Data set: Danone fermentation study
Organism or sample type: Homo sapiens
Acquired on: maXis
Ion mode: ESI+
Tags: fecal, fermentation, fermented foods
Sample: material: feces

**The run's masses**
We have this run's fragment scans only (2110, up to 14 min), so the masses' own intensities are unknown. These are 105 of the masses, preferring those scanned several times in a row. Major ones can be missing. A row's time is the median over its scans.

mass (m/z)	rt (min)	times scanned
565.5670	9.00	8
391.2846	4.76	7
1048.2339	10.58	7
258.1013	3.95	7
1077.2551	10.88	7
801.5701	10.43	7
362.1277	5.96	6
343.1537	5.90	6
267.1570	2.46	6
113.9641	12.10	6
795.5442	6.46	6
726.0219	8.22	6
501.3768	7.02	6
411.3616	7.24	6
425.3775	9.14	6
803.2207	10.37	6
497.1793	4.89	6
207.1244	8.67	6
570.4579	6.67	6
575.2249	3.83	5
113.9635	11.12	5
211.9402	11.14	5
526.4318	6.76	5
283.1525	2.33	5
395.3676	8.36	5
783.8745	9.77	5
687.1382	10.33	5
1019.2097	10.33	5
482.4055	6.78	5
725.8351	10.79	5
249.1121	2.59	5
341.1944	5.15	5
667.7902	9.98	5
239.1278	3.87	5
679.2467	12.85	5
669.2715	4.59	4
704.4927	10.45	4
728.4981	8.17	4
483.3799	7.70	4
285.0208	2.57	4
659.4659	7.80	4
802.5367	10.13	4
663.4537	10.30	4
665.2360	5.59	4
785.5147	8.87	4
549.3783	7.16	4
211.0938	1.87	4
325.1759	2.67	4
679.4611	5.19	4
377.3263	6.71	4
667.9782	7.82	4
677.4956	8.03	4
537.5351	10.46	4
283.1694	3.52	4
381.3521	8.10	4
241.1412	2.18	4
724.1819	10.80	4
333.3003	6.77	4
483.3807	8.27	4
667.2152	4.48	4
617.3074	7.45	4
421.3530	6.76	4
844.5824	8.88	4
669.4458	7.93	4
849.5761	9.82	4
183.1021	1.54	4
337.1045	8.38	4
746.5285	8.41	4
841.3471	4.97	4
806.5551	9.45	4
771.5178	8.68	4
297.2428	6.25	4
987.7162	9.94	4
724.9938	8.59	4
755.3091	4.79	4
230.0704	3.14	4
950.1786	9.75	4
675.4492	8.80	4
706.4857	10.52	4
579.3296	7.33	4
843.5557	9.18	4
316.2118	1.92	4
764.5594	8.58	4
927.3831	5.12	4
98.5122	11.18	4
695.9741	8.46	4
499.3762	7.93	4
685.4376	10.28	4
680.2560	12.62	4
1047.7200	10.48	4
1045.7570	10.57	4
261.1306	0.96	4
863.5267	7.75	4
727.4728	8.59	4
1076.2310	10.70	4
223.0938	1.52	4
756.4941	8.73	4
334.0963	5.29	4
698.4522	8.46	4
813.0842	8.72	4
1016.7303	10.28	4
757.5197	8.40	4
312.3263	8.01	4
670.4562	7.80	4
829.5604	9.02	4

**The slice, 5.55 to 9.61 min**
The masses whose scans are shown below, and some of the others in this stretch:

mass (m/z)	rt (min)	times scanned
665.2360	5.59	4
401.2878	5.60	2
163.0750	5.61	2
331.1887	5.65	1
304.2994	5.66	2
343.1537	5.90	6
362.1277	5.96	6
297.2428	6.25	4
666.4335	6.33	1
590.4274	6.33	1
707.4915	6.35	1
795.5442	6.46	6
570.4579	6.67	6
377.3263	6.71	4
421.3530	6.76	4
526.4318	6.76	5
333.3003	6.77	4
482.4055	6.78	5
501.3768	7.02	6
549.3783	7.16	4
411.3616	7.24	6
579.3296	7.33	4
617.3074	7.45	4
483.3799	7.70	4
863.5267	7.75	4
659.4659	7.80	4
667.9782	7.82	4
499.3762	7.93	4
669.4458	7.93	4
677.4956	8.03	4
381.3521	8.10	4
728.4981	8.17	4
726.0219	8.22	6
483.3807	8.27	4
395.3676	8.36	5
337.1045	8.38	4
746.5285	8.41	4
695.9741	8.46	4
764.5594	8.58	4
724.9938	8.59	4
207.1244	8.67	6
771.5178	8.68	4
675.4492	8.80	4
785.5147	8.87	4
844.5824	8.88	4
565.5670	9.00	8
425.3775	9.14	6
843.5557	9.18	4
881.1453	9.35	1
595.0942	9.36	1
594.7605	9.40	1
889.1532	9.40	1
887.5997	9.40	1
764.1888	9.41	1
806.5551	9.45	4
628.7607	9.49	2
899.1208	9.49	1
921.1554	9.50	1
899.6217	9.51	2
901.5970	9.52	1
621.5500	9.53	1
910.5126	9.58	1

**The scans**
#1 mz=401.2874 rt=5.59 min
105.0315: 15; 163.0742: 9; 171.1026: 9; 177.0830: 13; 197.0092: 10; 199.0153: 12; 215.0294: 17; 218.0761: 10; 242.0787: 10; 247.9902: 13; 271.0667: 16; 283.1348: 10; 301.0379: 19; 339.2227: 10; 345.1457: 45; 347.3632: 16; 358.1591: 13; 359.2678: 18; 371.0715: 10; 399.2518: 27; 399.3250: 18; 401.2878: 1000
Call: Best ion formula, uncertain: C20H42NaO6+. This ion alone may not settle the call.

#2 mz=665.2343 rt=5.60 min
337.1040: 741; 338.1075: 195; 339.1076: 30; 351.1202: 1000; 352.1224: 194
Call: Candidate ion formulas, none certain: C34H37N2O12+, score 0.08. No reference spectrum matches.

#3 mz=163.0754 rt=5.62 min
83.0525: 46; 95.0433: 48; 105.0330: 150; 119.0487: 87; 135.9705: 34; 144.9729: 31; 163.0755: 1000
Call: C10H11O2+; most likely C10H10O2 as [M+H]+. No structure assigned. Estimated probability 0.88.
Ranked candidates for C10H10O2 [M+H]+: 2-(2H-pyran-2-yl)-2H-pyran, C1=COC(C2C=CC=CO2)C=C1 (10%); Allyl benzoate, C=CCOC(=O)c1ccccc1 (10%); Benzoylacetone, CC(=O)CC(=O)c1ccccc1 (10%); none of these (70%)
Peak assignments: 105.0330: C7H5O+; 119.0487: C8H7O+; 163.0755: precursor

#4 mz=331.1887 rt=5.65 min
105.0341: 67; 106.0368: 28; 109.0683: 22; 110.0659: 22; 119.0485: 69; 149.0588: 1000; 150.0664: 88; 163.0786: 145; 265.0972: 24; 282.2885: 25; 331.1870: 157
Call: Best ion formula, uncertain: C20H27O4+. This scan alone may not settle the call. Estimated probability 0.87.
Peak assignments: 105.0341: C7H5O+; 119.0485: C8H7O+; 149.0588: C9H9O2+; 331.1870: precursor

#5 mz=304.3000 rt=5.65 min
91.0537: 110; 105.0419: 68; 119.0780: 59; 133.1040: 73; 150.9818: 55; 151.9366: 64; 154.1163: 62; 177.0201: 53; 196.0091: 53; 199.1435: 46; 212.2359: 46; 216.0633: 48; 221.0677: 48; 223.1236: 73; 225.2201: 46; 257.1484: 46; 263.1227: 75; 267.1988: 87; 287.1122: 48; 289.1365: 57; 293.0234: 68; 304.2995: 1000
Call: Best ion formula, uncertain: C21H38N+.

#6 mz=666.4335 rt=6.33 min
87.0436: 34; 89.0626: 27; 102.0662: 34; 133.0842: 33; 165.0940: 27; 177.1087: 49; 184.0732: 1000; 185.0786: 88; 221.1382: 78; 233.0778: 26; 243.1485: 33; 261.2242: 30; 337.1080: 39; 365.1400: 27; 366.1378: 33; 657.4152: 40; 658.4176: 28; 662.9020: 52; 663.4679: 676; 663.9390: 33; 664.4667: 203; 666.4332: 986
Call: Likely the lipid PC 25:1;O2 (C33H64NO10P, [M+H]+). This scan alone may not settle the call. Estimated probability 0.77.
Peak assignments: 184.0732: C5H15NO4P+; 221.1382: C10H21O5+; 666.4332: precursor

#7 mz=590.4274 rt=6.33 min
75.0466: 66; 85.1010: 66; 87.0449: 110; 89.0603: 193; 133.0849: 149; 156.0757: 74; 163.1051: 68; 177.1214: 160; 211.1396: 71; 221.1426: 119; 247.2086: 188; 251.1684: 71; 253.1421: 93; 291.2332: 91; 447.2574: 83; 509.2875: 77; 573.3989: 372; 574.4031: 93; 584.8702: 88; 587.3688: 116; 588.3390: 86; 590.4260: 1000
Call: [M+NH4]+ of C31H56O9; best candidate, uncertain: CCCCCCCCCc1ccc(OCCOCCOCCOCCOCCOCCOCCOCCO)cc1.

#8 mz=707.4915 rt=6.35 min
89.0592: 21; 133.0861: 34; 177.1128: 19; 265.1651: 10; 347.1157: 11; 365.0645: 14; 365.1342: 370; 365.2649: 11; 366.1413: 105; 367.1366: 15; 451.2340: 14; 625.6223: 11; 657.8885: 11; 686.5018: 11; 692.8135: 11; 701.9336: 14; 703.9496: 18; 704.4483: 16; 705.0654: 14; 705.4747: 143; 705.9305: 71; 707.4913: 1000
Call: Best ion formula, uncertain: C35H72NaO12+. This ion alone may not settle the call.

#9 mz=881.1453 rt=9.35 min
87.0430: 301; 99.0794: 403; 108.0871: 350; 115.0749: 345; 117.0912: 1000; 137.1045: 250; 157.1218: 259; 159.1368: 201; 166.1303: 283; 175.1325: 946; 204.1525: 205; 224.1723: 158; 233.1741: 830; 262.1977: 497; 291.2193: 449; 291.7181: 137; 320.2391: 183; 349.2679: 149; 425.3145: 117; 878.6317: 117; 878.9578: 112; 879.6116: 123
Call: By mass alone: 117.0912 C6H13O2+. No formula scored well. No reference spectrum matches.

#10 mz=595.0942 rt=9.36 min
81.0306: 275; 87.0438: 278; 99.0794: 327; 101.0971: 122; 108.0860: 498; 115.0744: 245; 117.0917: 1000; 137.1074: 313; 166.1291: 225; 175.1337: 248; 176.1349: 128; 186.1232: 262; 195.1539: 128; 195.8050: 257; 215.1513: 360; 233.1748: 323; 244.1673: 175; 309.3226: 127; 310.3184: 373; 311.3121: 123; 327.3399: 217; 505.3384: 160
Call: By mass alone: 137.1074 C8H13N2+, 117.0917 C6H13O2+, 87.0438 C4H7O2+. No formula scored well. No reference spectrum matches.

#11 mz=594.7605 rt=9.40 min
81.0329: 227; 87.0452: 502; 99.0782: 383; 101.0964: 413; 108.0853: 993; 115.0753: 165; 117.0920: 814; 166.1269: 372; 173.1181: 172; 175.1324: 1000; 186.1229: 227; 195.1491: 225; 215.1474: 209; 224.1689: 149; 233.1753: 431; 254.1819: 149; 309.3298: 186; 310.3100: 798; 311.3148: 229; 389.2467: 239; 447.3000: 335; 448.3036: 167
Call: By mass alone: 115.0753 C6H11O2+, 101.0964 C6H13O+. No formula scored well. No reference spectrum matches.

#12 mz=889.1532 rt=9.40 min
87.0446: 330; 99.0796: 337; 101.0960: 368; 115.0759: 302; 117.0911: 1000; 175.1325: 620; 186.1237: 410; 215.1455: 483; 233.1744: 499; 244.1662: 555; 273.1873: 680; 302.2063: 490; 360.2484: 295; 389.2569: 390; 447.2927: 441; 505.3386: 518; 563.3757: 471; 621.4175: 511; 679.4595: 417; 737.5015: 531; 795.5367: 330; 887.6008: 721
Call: By mass alone: 117.0911 C6H13O2+, 115.0759 C6H11O2+, 101.0960 C6H13O+, 87.0446 C4H7O2+. No formula scored well. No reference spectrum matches.

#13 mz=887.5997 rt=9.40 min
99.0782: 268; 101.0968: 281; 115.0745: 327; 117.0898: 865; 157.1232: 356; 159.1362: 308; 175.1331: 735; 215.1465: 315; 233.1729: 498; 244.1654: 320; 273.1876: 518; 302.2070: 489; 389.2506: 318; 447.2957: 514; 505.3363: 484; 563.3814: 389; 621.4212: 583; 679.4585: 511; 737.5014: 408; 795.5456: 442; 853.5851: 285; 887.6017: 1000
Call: By mass alone: 101.0968 C6H13O+. No formula scored well. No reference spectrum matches.

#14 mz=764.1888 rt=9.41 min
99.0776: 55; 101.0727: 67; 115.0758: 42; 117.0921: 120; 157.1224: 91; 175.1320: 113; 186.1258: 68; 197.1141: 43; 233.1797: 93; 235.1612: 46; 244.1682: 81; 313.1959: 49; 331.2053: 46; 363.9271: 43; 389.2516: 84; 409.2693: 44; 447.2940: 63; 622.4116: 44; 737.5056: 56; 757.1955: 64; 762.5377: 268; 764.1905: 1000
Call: By mass alone: 157.1224 C9H17O2+, 115.0758 C6H11O2+. No formula scored well. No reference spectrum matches.

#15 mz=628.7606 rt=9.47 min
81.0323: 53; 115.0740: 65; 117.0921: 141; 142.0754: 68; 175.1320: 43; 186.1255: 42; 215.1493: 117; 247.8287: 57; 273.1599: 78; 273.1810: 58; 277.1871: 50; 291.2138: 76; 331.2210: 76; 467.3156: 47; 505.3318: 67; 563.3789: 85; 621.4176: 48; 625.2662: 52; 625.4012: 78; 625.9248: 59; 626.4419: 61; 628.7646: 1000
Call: Likely inorganic or metal-containing ion. This scan alone may not settle the call. Estimated probability 0.76.

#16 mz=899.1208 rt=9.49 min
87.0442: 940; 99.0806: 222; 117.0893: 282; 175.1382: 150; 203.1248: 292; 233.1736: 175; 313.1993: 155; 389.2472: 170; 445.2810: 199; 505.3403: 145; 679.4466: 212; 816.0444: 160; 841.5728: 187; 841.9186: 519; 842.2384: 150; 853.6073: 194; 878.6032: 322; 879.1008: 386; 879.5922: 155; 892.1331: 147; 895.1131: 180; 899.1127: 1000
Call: By mass alone: 99.0806 C6H11O+, 87.0442 C4H7O2+. No formula scored well. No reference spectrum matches.

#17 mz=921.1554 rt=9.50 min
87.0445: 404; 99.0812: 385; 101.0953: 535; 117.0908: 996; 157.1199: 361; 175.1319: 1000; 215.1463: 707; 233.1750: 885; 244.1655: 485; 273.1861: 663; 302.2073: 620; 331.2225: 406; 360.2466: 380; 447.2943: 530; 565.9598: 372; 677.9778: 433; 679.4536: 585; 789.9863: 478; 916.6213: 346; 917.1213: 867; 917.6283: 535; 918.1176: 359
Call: By mass alone: 99.0812 C6H11O+, 87.0445 C4H7O2+. No formula scored well. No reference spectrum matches.

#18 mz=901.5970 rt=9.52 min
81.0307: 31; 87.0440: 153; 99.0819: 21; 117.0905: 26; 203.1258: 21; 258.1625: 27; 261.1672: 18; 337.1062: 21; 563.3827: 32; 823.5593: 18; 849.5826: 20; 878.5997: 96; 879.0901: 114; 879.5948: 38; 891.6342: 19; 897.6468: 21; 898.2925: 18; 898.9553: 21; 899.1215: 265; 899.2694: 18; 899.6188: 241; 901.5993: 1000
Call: By mass alone: 87.0440 C4H7O2+. No formula scored well. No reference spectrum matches.

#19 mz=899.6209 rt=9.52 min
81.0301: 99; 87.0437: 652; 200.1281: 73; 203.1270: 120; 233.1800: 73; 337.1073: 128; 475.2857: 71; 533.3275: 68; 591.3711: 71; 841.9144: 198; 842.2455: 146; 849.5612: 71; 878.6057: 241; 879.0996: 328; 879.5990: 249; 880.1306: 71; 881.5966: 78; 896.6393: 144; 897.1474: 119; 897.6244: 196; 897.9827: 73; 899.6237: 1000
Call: By mass alone: 87.0437 C4H7O2+. No formula scored well. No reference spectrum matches.

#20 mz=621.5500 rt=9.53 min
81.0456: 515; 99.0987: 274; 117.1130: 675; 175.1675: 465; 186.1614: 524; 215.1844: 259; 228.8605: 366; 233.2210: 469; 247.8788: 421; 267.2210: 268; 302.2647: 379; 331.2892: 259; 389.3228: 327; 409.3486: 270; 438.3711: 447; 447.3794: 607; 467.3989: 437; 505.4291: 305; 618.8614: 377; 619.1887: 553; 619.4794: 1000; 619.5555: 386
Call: By mass alone: 117.1130 C4H13N4+, 81.0456 C4H5N2+. No formula scored well. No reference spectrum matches.

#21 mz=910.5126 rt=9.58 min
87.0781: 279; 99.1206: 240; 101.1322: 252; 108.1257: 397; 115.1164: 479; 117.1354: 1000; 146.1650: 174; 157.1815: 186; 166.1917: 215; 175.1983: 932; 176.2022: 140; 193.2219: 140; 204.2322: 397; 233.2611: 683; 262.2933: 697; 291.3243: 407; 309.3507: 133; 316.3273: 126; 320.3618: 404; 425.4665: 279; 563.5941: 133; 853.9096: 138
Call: By mass alone: 146.1650 C7H20N3+, 101.1322 C7H17+. No formula scored well. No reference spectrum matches.

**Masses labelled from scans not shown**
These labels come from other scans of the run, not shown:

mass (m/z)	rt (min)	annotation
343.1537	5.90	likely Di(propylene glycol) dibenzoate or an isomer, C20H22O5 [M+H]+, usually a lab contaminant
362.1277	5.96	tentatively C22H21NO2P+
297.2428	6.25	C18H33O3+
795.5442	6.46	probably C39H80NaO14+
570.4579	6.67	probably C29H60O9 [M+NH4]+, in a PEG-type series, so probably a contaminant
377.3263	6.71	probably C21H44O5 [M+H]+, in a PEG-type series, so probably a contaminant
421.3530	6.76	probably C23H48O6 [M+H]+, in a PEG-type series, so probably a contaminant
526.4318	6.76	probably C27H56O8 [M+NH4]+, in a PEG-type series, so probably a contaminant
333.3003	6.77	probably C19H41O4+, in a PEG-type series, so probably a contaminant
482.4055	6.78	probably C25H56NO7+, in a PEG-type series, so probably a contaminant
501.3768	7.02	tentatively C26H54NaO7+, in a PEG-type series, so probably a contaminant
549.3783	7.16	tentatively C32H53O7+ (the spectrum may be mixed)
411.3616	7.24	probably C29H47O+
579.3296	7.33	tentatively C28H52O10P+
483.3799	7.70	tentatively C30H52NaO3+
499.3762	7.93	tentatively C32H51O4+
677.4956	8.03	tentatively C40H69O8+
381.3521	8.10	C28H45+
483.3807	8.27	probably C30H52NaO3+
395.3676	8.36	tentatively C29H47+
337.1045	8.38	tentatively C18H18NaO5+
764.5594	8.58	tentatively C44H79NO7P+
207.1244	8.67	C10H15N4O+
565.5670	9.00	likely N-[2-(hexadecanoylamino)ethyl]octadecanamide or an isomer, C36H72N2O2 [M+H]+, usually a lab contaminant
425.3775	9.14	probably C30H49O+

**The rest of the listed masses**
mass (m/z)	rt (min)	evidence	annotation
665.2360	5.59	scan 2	unlabelled
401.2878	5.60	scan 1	tentatively C20H42NaO6+
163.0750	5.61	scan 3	probably C10H10O2 [M+H]+
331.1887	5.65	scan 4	tentatively C20H27O4+
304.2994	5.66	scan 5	tentatively C21H38N+
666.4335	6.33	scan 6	likely PC 25:1;O2, C33H64NO10P [M+H]+
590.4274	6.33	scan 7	tentatively CCCCCCCCCc1ccc(OCCOCCOCCOCCOCCOCCOCCOCCO)cc1, C31H56O9 [M+NH4]+, usually a lab contaminant
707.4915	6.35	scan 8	tentatively C35H72NaO12+, in a PEG-type series, so probably a contaminant
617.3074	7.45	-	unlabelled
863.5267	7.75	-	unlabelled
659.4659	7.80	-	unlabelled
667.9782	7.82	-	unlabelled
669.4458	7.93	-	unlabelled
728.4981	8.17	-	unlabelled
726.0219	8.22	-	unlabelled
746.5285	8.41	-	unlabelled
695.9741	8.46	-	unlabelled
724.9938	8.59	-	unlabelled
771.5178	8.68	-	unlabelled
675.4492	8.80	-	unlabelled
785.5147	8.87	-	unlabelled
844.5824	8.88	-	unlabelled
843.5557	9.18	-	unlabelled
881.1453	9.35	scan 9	unlabelled
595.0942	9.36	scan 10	unlabelled
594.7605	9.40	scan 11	unlabelled
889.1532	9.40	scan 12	unlabelled
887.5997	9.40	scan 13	unlabelled
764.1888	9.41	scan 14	unlabelled
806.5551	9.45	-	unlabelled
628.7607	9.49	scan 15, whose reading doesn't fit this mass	unlabelled
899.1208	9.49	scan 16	unlabelled
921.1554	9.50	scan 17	unlabelled
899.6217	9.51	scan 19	unlabelled
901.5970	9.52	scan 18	unlabelled
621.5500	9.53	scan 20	unlabelled
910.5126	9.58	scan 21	unlabelled